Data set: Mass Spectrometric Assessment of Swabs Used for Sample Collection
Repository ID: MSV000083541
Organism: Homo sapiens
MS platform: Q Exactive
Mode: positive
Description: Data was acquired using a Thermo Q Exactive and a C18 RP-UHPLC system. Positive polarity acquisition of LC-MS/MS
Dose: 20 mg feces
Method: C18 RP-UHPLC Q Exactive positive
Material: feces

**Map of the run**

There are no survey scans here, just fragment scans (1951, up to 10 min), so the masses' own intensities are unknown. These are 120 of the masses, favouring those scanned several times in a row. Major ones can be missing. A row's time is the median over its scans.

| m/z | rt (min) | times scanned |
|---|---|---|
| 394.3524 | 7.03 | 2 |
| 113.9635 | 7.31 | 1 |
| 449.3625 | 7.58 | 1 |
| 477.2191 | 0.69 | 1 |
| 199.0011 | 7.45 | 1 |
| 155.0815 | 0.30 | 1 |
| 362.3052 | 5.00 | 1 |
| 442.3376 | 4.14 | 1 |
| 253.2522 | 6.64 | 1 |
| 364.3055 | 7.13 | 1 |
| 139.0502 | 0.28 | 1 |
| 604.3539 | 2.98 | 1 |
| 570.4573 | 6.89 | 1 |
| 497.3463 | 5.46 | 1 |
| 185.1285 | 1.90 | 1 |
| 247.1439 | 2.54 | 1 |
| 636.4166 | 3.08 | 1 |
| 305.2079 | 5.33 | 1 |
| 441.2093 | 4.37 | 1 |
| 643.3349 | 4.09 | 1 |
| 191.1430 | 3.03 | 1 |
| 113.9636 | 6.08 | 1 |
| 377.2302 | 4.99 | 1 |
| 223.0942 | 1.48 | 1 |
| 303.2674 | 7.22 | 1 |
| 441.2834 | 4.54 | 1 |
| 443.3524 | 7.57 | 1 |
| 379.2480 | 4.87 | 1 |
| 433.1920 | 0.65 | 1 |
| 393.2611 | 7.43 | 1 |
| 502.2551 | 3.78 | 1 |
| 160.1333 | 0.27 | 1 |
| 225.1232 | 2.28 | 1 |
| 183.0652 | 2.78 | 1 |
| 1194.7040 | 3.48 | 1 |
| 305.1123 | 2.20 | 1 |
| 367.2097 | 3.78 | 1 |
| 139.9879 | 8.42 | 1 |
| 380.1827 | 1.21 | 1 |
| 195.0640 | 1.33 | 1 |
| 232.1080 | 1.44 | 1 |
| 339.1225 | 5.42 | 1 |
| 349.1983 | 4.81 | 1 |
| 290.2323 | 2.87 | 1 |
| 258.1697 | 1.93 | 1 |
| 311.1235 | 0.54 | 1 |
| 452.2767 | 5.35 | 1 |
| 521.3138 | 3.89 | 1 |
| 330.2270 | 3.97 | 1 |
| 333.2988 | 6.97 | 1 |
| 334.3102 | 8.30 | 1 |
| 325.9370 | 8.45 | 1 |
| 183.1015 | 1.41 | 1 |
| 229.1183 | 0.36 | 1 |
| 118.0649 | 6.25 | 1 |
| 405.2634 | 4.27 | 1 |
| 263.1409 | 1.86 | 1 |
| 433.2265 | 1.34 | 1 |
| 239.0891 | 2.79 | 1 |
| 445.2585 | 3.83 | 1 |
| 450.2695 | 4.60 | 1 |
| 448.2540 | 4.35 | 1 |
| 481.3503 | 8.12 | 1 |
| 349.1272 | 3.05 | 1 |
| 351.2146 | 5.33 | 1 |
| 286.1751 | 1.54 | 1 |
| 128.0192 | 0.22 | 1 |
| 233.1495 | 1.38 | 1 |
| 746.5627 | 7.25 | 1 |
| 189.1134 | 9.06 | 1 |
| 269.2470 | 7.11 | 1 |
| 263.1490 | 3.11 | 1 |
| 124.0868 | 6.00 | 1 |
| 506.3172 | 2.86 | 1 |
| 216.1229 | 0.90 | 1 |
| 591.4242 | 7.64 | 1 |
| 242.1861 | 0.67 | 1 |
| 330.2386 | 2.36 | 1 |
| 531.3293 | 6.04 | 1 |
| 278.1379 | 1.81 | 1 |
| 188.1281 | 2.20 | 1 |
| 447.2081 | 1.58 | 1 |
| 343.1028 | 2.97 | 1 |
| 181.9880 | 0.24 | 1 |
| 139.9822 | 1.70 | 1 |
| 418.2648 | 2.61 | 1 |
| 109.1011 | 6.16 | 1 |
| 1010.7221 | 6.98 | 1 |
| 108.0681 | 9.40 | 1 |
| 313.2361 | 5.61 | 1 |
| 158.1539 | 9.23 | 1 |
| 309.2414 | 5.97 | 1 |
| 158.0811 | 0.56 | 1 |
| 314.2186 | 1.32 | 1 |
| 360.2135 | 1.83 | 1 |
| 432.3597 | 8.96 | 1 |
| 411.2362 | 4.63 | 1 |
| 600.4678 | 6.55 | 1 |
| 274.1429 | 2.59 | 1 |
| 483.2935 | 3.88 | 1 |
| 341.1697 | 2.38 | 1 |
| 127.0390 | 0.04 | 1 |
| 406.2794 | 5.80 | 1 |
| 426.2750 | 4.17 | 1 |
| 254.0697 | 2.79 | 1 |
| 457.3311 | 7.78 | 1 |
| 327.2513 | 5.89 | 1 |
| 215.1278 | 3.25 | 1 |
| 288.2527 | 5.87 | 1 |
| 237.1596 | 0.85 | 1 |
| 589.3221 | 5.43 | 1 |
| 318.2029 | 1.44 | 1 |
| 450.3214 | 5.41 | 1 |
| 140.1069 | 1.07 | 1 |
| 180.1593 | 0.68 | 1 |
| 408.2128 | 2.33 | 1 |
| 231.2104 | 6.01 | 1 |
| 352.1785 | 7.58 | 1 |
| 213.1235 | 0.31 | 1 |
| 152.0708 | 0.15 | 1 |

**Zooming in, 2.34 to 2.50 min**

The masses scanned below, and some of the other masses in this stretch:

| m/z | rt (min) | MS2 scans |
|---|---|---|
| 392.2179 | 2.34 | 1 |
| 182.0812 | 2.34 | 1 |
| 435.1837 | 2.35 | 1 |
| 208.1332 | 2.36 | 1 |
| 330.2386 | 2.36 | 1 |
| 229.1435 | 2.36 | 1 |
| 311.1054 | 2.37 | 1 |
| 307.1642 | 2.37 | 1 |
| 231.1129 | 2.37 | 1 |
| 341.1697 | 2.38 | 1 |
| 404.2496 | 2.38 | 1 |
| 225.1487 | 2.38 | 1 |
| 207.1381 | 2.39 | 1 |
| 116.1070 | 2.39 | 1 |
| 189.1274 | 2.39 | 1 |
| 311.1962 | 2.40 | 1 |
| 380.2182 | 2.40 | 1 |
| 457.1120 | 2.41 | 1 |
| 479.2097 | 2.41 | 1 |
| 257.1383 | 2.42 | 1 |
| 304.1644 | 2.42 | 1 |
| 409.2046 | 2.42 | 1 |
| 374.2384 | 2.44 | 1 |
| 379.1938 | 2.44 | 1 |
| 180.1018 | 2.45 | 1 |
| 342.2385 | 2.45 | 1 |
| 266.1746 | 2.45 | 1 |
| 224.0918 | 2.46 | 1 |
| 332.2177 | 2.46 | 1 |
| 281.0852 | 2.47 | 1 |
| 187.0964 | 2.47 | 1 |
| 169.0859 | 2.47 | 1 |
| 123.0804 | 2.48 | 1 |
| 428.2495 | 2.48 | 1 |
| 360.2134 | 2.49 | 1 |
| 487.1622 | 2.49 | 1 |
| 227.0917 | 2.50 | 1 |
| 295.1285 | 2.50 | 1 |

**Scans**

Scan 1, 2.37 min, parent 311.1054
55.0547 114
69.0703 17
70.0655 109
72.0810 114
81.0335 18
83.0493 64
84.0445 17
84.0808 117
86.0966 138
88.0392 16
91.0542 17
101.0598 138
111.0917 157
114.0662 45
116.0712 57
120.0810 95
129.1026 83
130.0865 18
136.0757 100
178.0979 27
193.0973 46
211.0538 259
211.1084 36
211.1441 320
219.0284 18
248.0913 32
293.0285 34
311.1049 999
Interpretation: Ranked ion formulas (unconfirmed): C14H19N2O4S+ 0.49. Fragments with one fitting formula: 130.0865 C6H12NO2+, 129.1026 C6H13N2O+, 120.0810 C8H10N+, 116.0712 C5H10NO2+, 111.0917 C6H11N2+, 91.0542 C7H7+, 88.0392 C3H6NO2+, 86.0966 C5H12N+, 84.0808 C5H10N+, 84.0445 C4H6NO+, 83.0493 C5H7O+, 72.0810 C4H10N+, 70.0655 C4H8N+, 69.0703 C5H9+, 55.0547 C4H7+.

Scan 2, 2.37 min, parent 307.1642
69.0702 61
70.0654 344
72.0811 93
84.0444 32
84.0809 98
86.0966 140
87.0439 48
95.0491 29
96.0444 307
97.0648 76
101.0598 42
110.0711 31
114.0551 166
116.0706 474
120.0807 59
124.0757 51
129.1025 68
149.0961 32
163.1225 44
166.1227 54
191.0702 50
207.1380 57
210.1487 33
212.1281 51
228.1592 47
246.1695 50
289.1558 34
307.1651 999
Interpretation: The ion is C16H23N2O4+. Estimated probability 0.94. Class: Carboxylic acids and derivatives.
Assigned peaks: 307.1651: C16H23N2O4+ (precursor); 289.1558: C16H21N2O3+ loss of H2O; 212.1281: C11H18NO3+ loss of C5H5NO; 210.1487: C12H20NO2+ loss of C4H3NO2; 207.1380: C13H19O2+ loss of C3H4N2O2; 191.0702: C11H11O3+ loss of C5H12N2O; 166.1227: C10H16NO+ loss of C6H7NO3; 163.1225: C10H15N2+ loss of C6H8O4; 149.0961: C10H13O+ loss of C6H10N2O3; 129.1025: C6H13N2O+ loss of C10H10O3; 124.0757: C7H10NO+ loss of C9H13NO3; 120.0807: C8H10N+ loss of C8H13NO4; 116.0706: C5H10NO2+ loss of C11H13NO2; 114.0551: C5H8NO2+ loss of C11H15NO2; 101.0598: C5H9O2+; 97.0648: C6H9O+; 96.0444: C5H6NO+; 95.0491: C6H7O+; 87.0439: C4H7O2+; 86.0966: C5H12N+; 84.0809: C5H10N+; 84.0444: C4H6NO+; 72.0811: C4H10N+; 70.0654: C4H8N+; 69.0702: C5H9+

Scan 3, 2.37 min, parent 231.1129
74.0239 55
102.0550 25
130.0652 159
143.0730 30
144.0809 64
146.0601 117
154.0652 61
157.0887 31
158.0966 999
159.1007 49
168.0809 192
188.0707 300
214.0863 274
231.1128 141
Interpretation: Tetrahydroharman-3-carboxylic acid, C13H14N2O2, [M+H]+, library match (level 2). SMILES CC1NC(C(=O)O)Cc2c1[nH]c1ccccc21 Regioisomers cannot be ruled out by MS2.
Assigned peaks: 231.1128: C13H15N2O2+ (precursor); 214.0863: C13H12NO2+ loss of NH3; 188.0707: C11H10NO2+ loss of C2H5N; 168.0809: C12H10N+ loss of CH5NO2; 158.0966: C11H12N+ loss of C2H3NO2; 154.0652: C11H8N+ loss of C2H7NO2; 146.0601: C9H8NO+ loss of C4H7NO; 144.0809: C10H10N+ loss of C3H5NO2; 130.0652: C9H8N+ indolylmethyl (quinolinium); 102.0550: C4H8NO2+ loss of C9H7N; 74.0239: C2H4NO2+ loss of C11H11N

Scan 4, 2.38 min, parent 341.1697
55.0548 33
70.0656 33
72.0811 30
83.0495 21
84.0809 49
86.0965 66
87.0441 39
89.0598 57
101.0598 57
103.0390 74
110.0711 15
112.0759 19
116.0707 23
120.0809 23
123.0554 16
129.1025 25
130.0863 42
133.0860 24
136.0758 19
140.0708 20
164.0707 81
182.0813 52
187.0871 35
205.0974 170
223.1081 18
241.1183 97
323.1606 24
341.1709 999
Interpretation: Best ion formula, uncertain: C16H25N2O6+. Estimated probability 0.68.
Assigned peaks: 341.1709: C16H25N2O6+ (precursor); 323.1606: C16H23N2O5+ loss of H2O; 241.1183: C11H17N2O4+ loss of C5H8O2; 223.1081: C11H15N2O3+ loss of C5H10O3; 205.0974: C11H13N2O2+ loss of C5H12O4; 187.0871: C11H11N2O+; 182.0813: C9H12NO3+ loss of C7H13NO3; 164.0707: C9H10NO2+ loss of C7H15NO4; 140.0708: C7H10NO2+; 136.0758: C8H10NO+; 133.0860: C6H13O3+; 130.0863: C6H12NO2+; 129.1025: C6H13N2O+; 123.0554: C6H7N2O+; 120.0809: C8H10N+; 116.0707: C5H10NO2+; 112.0759: C6H10NO+; 103.0390: C4H7O3+; 101.0598: C5H9O2+; 89.0598: C4H9O2+; 87.0441: C4H7O2+; 86.0965: C5H12N+; 84.0809: C5H10N+; 83.0495: C5H7O+; 72.0811: C4H10N+; 70.0656: C4H8N+; 55.0548: C4H7+
Possible structures for C16H24N2O6 [M+H]+ (probability): 0.23 Miridesap, O=C(O)C1CCCN1C(=O)CCCCC(=O)N1CCCC1C(=O)O; 0.77 not listed

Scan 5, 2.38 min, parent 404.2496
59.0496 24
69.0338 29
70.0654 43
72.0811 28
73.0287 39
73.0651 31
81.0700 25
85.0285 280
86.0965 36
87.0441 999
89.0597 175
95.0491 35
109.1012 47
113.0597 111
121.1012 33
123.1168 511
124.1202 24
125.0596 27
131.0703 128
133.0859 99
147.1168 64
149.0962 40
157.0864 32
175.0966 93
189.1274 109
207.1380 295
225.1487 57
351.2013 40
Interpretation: Best ion formula, uncertain: C16H38NO10+. Another ion of the same compound would help confirm this. Estimated probability 0.68.
Assigned peaks: 225.1487: C13H21O3+; 207.1380: C13H19O2+; 189.1274: C13H17O+; 175.0966: C8H15O4+; 147.1168: C11H15+; 133.0859: C6H13O3+; 131.0703: C6H11O3+; 123.1168: C9H15+; 113.0597: C6H9O2+; 109.1012: C8H13+; 89.0597: C4H9O2+; 87.0441: C4H7O2+; 85.0285: C4H5O2+; 70.0654: C4H8N+

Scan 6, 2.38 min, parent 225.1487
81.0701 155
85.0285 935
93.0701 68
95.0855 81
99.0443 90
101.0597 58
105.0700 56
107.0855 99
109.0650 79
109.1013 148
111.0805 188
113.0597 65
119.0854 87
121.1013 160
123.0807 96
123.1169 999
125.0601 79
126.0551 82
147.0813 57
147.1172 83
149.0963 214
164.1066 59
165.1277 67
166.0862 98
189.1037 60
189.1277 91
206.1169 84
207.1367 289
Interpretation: The ion is C13H21O3+. Estimated probability 1.00.
Assigned peaks: 189.1277: C13H17O+ loss of 2 H2O; 165.1277: C11H17O+ loss of C2H4O2; 149.0963: C10H13O+ loss of C3H8O2; 147.1172: C11H15+ loss of C2H6O3; 147.0813: C10H11O+; 125.0601: C7H9O2+ loss of C6H12O; 123.1169: C9H15+ loss of C4H6O3; 123.0807: C8H11O+ loss of C5H10O2; 121.1013: C9H13+ loss of C4H8O3; 119.0854: C9H11+ loss of C4H10O3; 113.0597: C6H9O2+ loss of C7H12O; 111.0805: C7H11O+ loss of C6H10O2; 109.1013: C8H13+ loss of C5H8O3; 109.0650: C7H9O+ loss of C6H12O2; 107.0855: C8H11+ loss of C5H10O3; 105.0700: C8H9+ loss of C5H12O3; 101.0597: C5H9O2+ loss of C8H12O; 99.0443: C5H7O2+ loss of C8H14O; 95.0855: C7H11+ loss of C6H10O3; 93.0701: C7H9+ loss of C6H12O3; 85.0285: C4H5O2+ loss of C9H16O; 81.0701: C6H9+ loss of C7H12O3

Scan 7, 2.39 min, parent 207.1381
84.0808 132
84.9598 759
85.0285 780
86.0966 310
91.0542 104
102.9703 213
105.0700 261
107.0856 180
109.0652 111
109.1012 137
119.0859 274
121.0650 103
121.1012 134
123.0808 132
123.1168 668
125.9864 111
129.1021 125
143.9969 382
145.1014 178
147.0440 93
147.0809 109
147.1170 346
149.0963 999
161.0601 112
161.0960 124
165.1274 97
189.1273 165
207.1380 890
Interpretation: Precursor loses H2O to 189.1273, C2H6O to 161.0960, C2H4O2 to 147.1170. Fragments with one fitting formula: 149.0963 C10H13O+, 147.1170 C11H15+, 145.1014 C11H13+, 123.1168 C9H15+, 123.0808 C8H11O+, 121.1012 C9H13+, 121.0650 C8H9O+, 119.0859 C9H11+, 109.1012 C8H13+, 109.0652 C7H9O+, 107.0856 C8H11+, 105.0700 C8H9+, 91.0542 C7H7+, 86.0966 C5H12N+, 85.0285 C4H5O2+, 84.0808 C5H10N+.

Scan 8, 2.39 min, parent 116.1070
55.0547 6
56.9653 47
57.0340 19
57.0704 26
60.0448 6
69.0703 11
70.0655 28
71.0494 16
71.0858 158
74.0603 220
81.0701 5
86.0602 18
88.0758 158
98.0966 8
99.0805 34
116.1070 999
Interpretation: The ion is C6H14NO+. Estimated probability 1.00.
Assigned peaks: 116.1070: C6H14NO+ (precursor); 99.0805: C6H11O+ loss of NH3; 88.0758: C4H10NO+ loss of C2H4; 86.0602: C4H8NO+ loss of C2H6; 74.0603: C3H8NO+ loss of C3H6; 71.0858: C5H11+ loss of CH3NO; 71.0494: C4H7O+ loss of C2H7N; 70.0655: C4H8N+ loss of C2H6O; 69.0703: C5H9+ loss of CH5NO; 57.0704: C4H9+ loss of C2H5NO; 57.0340: C3H5O+ loss of C3H9N

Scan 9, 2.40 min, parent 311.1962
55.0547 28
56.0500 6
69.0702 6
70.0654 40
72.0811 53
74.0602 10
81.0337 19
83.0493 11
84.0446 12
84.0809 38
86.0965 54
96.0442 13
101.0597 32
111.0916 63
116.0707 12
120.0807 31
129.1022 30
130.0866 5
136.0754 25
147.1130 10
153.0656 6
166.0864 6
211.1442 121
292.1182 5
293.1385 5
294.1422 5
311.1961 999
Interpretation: Best ion formula, uncertain: C16H27N2O4+. Another ion of the same compound would help confirm this. Estimated probability 0.51.
Assigned peaks: 311.1961: C16H27N2O4+ (precursor); 211.1442: C11H19N2O2+ loss of C5H8O2; 166.0864: C9H12NO2+ loss of C7H15NO2; 153.0656: C7H9N2O2+ loss of C9H18O2; 147.1130: C6H15N2O2+ loss of C10H12O2; 136.0754: C8H10NO+ loss of C8H17NO3; 130.0866: C6H12NO2+ loss of C10H15NO2; 129.1022: C6H13N2O+ loss of C10H14O3; 120.0807: C8H10N+ loss of C8H17NO4; 116.0707: C5H10NO2+ loss of C11H17NO2; 111.0916: C6H11N2+; 101.0597: C5H9O2+; 96.0442: C5H6NO+; 86.0965: C5H12N+; 84.0809: C5H10N+; 84.0446: C4H6NO+; 83.0493: C5H7O+; 81.0337: C5H5O+; 74.0602: C3H8NO+; 72.0811: C4H10N+; 70.0654: C4H8N+; 69.0702: C5H9+; 56.0500: C3H6N+; 55.0547: C4H7+

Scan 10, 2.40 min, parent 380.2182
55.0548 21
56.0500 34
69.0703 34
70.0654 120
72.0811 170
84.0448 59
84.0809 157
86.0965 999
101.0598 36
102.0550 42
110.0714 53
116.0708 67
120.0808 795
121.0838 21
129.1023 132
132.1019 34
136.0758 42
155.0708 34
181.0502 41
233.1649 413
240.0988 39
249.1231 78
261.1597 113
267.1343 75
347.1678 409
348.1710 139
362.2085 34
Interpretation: Ion C19H30N3O5+, likely [M+H]+ of C19H29N3O5; structure open. Estimated probability 0.95.
Assigned peaks: 267.1343: C13H19N2O4+ loss of C6H11NO; 261.1597: C15H21N2O2+ loss of C4H9NO3; 249.1231: C13H17N2O3+ loss of C6H13NO2; 233.1649: C14H21N2O+ loss of C5H9NO4; 181.0502: C9H9O4+ loss of C10H21N3O; 136.0758: C8H10NO+; 129.1023: C6H13N2O+; 120.0808: C8H10N+; 116.0708: C5H10NO2+; 110.0714: C5H8N3+; 102.0550: C4H8NO2+; 86.0965: C5H12N+; 84.0809: C5H10N+; 84.0448: C4H6NO+; 72.0811: C4H10N+; 70.0654: C4H8N+
Possible structures for C19H29N3O5 [M+H]+ (probability): 0.11 Ile-Phe-Thr, CCC(C)C(N)C(=O)NC(Cc1ccccc1)C(=O)NC(C(=O)O)C(C)O; 0.10 Leu-Phe-Thr, CC(C)CC(N)C(=O)NC(Cc1ccccc1)C(=O)NC(C(=O)O)C(C)O; 0.79 not listed

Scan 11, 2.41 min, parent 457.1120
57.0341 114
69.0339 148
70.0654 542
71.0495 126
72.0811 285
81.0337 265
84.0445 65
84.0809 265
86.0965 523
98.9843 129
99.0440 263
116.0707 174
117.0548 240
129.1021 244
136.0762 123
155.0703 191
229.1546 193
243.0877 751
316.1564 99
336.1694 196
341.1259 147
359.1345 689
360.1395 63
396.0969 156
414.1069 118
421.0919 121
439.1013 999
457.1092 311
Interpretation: Formula C17H21N4O9P, ion [M+H]+. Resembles flavin mononucleotide (Cc1cc2nc3c(=O)[nH]c(=O)nc-3n(CC(O)C(O)C(O)COP(=O)(O)O)c2cc1C) but not peak for peak; possibly an isomer.
Assigned peaks: 457.1092: C17H22N4O9P+ (precursor); 439.1013: C17H20N4O8P+ loss of H2O; 421.0919: C17H18N4O7P+ loss of 2 H2O; 414.1069: C16H21N3O8P+ loss of HNCO; 396.0969: C16H19N3O7P+ loss of CH3NO2; 359.1345: C17H19N4O5+ loss of H3PO4; 341.1259: C15H22N2O5P+ loss of C2N2O4; 117.0548: C5H9O3+; 116.0707: C5H10NO2+; 99.0440: C5H7O2+; 98.9843: H4O4P+; 84.0809: C5H10N+; 81.0337: C5H5O+; 72.0811: C4H10N+; 71.0495: C4H7O+; 70.0654: C4H8N+; 69.0339: C4H5O+; 57.0341: C3H5O+

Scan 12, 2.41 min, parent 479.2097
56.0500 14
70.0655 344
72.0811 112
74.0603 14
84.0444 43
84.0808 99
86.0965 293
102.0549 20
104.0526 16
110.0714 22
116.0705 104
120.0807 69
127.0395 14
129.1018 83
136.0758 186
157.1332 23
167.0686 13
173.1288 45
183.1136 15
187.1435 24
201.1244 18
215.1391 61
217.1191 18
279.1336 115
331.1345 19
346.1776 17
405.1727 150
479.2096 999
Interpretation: Fragments with one fitting formula: 120.0807 C8H10N+, 116.0705 C5H10NO2+, 102.0549 C4H8NO2+, 86.0965 C5H12N+, 84.0808 C5H10N+, 84.0444 C4H6NO+, 72.0811 C4H10N+, 70.0655 C4H8N+.

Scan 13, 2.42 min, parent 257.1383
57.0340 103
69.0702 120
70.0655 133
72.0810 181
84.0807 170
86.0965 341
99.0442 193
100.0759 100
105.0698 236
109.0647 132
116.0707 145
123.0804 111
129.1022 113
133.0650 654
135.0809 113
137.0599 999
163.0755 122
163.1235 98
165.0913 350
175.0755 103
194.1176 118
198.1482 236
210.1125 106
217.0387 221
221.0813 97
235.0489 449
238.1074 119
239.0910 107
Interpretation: Fragments with one fitting formula: 135.0809 C9H11O+, 105.0698 C8H9+, 100.0759 C5H10NO+, 99.0442 C5H7O2+, 86.0965 C5H12N+, 84.0807 C5H10N+, 72.0810 C4H10N+, 70.0655 C4H8N+, 69.0702 C5H9+, 57.0340 C3H5O+.

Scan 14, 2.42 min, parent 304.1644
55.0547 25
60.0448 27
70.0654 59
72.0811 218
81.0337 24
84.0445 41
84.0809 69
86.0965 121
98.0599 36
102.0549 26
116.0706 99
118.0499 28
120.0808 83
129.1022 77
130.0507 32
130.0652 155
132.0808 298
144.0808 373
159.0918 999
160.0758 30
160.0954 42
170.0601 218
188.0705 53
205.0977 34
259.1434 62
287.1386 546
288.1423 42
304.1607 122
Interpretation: Likely tryptophylvaline, CC(C)C(NC(=O)C(N)Cc1c[nH]c2ccccc12)C(=O)O or a close isomer (C16H21N3O3, [M+H]+). Estimated probability 0.74.
Assigned peaks: 287.1386: C16H19N2O3+ loss of NH3; 259.1434: C15H19N2O2+ loss of CH3NO; 188.0705: C11H10NO2+ loss of C5H12N2O; 170.0601: C11H8NO+ loss of C5H14N2O2; 159.0918: C10H11N2+ loss of C6H11NO3; 144.0808: C10H10N+ loss of C6H12N2O3; 132.0808: C9H10N+ loss of C7H12N2O3; 130.0652: C9H8N+ loss of C7H14N2O3; 129.1022: C6H13N2O+ loss of C10H9NO2; 120.0808: C8H10N+ loss of C8H12N2O3; 116.0706: C5H10NO2+ loss of C11H12N2O; 86.0965: C5H12N+; 84.0809: C5H10N+; 84.0445: C4H6NO+; 72.0811: C4H10N+; 70.0654: C4H8N+

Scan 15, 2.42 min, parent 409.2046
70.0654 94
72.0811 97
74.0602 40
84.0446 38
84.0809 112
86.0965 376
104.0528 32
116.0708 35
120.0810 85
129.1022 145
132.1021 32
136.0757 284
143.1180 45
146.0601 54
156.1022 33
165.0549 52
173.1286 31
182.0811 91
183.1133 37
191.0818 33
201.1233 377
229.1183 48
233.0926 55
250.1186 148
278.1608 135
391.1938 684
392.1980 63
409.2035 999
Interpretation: Precursor loses H2O to 391.1938. Fragments with one fitting formula: 120.0810 C8H10N+, 116.0708 C5H10NO2+, 86.0965 C5H12N+, 84.0809 C5H10N+, 84.0446 C4H6NO+, 74.0602 C3H8NO+, 72.0811 C4H10N+, 70.0654 C4H8N+.

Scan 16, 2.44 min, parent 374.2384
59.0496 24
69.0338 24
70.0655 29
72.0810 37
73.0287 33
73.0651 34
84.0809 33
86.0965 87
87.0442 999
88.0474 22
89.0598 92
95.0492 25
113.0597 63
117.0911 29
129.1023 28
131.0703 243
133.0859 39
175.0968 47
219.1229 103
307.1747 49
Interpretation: Best ion formula, uncertain: C15H36NO9+. Estimated probability 0.66.
Assigned peaks: 307.1747: C14H27O7+; 175.0968: C8H15O4+; 131.0703: C6H11O3+; 113.0597: C6H9O2+; 89.0598: C4H9O2+; 87.0442: C4H7O2+
Possible structures for C15H32O9 [M+NH4]+ (probability): 0.41 COC(O)COCCOCCOCCOCCOCCOCCO; 0.59 not listed

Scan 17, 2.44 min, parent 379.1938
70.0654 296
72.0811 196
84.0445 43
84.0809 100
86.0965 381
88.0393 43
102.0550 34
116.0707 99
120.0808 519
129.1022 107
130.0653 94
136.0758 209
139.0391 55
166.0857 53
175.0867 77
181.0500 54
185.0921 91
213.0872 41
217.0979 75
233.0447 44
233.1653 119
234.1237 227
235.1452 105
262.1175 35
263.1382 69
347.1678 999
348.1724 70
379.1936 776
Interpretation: Precursor loses CH4O to 347.1678. Fragments with one fitting formula: 139.0391 C7H7O3+, 130.0653 C9H8N+, 120.0808 C8H10N+, 116.0707 C5H10NO2+, 86.0965 C5H12N+, 84.0809 C5H10N+, 72.0811 C4H10N+, 70.0654 C4H8N+.

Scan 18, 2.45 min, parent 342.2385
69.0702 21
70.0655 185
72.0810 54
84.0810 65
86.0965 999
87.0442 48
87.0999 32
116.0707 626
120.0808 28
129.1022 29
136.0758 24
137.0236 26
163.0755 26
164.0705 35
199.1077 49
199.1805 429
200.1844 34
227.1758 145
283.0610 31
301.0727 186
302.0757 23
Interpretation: [M+H]+ of C17H31N3O4; a weak lead is Ile-Ile-Pro, CCC(C)C(N)C(=O)NC(C(=O)N1CCCC1C(=O)O)C(C)CC or something close to it. Estimated probability 0.52. Class: Carboxylic acids and derivatives.
Assigned peaks: 227.1758: C12H23N2O2+ loss of C5H9NO2; 199.1805: C11H23N2O+ loss of C6H9NO3; 199.1077: C9H15N2O3+ loss of C8H17NO; 116.0707: C5H10NO2+; 87.0442: C4H7O2+; 86.0965: C5H12N+; 84.0810: C5H10N+; 72.0810: C4H10N+; 70.0655: C4H8N+
Possible structures for C17H31N3O4 [M+H]+ (probability): 0.25 Ile-Ile-Pro, CCC(C)C(N)C(=O)NC(C(=O)N1CCCC1C(=O)O)C(C)CC; 0.08 Ile-Leu-Pro, CCC(C)C(N)C(=O)NC(CC(C)C)C(=O)N1CCCC1C(=O)O; 0.05 Leu-Ile-Pro, CCC(C)C(NC(=O)C(N)CC(C)C)C(=O)N1CCCC1C(=O)O; 0.05 Leu-Leu-Pro, CC(C)CC(N)C(=O)NC(CC(C)C)C(=O)N1CCCC1C(=O)O; 0.57 not listed

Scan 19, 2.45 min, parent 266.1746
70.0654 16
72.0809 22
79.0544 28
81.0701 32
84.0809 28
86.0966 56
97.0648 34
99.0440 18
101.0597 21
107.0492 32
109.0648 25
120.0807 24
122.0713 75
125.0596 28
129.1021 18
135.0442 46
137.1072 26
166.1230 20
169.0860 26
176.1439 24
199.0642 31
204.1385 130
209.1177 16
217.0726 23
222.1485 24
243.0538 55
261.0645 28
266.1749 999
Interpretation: Ion C15H24NO3+, likely [M+H]+ of C15H23NO3; structure open. Estimated probability 0.86.
Assigned peaks: 266.1749: C15H24NO3+ (precursor); 222.1485: C13H20NO2+ loss of C2H4O; 209.1177: C12H17O3+ loss of C3H7N; 204.1385: C13H18NO+ loss of C2H6O2; 176.1439: C12H18N+ loss of C3H6O3; 169.0860: C9H13O3+ loss of C6H11N; 166.1230: C10H16NO+ loss of C5H8O2; 135.0442: C8H7O2+ loss of C7H17NO; 125.0596: C7H9O2+ loss of C8H15NO; 120.0807: C8H10N+ loss of C7H14O3; 109.0648: C7H9O+ loss of C8H15NO2; 107.0492: C7H7O+ loss of C8H17NO2; 101.0597: C5H9O2+ loss of C10H15NO; 99.0440: C5H7O2+ loss of C10H17NO; 97.0648: C6H9O+ loss of C9H15NO2; 86.0966: C5H12N+ loss of C10H12O3; 84.0809: C5H10N+ loss of C10H14O3; 81.0701: C6H9+ loss of C9H15NO3; 79.0544: C6H7+ loss of C9H17NO3; 72.0809: C4H10N+ loss of C11H14O3; 70.0654: C4H8N+ loss of C11H16O3

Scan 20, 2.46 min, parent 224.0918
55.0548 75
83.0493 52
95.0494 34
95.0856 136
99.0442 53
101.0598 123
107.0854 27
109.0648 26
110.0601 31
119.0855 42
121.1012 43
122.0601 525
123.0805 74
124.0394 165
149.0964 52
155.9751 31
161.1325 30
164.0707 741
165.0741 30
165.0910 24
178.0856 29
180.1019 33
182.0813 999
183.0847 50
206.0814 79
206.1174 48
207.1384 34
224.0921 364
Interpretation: Ion C11H14NO4+, likely [M+H]+ of C11H13NO4; structure open. Estimated probability 0.95.
Assigned peaks: 224.0921: C11H14NO4+ (precursor); 206.0814: C11H12NO3+ loss of H2O; 182.0813: C9H12NO3+ loss of C2H2O; 164.0707: C9H10NO2+ loss of C2H4O2; 149.0964: C10H13O+ loss of CHNO3; 124.0394: C6H6NO2+ loss of C5H8O2; 123.0805: C8H11O+ loss of C3H3NO3; 122.0601: C7H8NO+ loss of C4H6O3; 121.1012: C9H13+ loss of C2HNO4; 119.0855: C9H11+ loss of C2H3NO4; 101.0598: C5H9O2+ loss of C6H5NO2; 99.0442: C5H7O2+ loss of C6H7NO2; 95.0856: C7H11+ loss of C4H3NO4; 83.0493: C5H7O+ loss of C6H7NO3; 55.0548: C4H7+ loss of C7H7NO4

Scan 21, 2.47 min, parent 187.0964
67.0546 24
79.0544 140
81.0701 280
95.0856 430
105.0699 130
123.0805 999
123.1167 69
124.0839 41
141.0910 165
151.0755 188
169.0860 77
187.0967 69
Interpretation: Ion C9H15O4+, likely [M+H]+ of C9H14O4; structure open. Estimated probability 0.96.
Assigned peaks: 187.0967: C9H15O4+ (precursor); 169.0860: C9H13O3+ loss of H2O; 151.0755: C9H11O2+ loss of 2 H2O; 141.0910: C8H13O2+ loss of CH2O2; 123.0805: C8H11O+ loss of CH2O2 + H2O; 105.0699: C8H9+; 95.0856: C7H11+ loss of C2H4O4; 81.0701: C6H9+ loss of C3H6O4; 79.0544: C6H7+ loss of C3H8O4

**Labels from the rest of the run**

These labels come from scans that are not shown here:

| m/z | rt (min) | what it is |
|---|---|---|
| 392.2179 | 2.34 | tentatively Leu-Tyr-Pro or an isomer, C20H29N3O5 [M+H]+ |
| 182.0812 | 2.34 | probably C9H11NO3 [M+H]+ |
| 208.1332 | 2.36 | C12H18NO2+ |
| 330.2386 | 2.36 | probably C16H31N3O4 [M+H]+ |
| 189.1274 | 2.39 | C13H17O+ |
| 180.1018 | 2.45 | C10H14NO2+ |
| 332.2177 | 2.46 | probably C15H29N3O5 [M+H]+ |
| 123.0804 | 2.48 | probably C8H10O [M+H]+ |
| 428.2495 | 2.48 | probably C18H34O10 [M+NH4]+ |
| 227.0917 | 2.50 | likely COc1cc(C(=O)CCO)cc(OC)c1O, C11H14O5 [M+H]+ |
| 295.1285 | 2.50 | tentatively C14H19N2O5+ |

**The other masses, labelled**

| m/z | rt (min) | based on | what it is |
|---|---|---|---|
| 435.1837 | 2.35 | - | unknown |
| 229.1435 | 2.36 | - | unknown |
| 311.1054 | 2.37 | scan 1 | unknown |
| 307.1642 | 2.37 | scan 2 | C16H23N2O4+ |
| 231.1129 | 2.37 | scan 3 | putatively Tetrahydroharman-3-carboxylic acid, C13H14N2O2 [M+H]+ |
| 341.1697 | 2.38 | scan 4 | tentatively C16H25N2O6+ |
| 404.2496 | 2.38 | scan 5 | tentatively C16H38NO10+ |
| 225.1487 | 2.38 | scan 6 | C13H21O3+ |
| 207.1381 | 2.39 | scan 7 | unknown |
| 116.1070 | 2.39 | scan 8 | C6H14NO+ |
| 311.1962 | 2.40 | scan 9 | tentatively C16H27N2O4+ |
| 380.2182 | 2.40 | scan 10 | probably C19H29N3O5 [M+H]+ |
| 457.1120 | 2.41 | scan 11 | tentatively flavin mononucleotide or an isomer, C17H21N4O9P [M+H]+ |
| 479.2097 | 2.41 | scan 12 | unknown |
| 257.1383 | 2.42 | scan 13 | unknown |
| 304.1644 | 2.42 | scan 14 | likely tryptophylvaline or an isomer, C16H21N3O3 [M+H]+ |
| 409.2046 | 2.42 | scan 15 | unknown |
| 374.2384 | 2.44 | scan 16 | tentatively C15H36NO9+ |
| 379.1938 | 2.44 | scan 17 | unknown |
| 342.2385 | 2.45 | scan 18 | tentatively Ile-Ile-Pro or an isomer, C17H31N3O4 [M+H]+ |
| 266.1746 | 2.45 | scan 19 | probably C15H23NO3 [M+H]+ |
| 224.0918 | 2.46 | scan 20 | probably C11H13NO4 [M+H]+ |
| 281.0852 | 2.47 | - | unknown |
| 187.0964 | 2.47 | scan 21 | probably C9H14O4 [M+H]+ |
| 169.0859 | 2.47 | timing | probably [M+H-H2O]+ of the molecule that gives 187.0964 (C9H14O4) |
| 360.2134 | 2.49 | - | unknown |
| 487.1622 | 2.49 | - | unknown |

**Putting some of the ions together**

- At 2.47 min, 2 masses probably come from one molecule, C9H14O4: 187.0964 [M+H]+ and 169.0859 [M+H-H2O]+.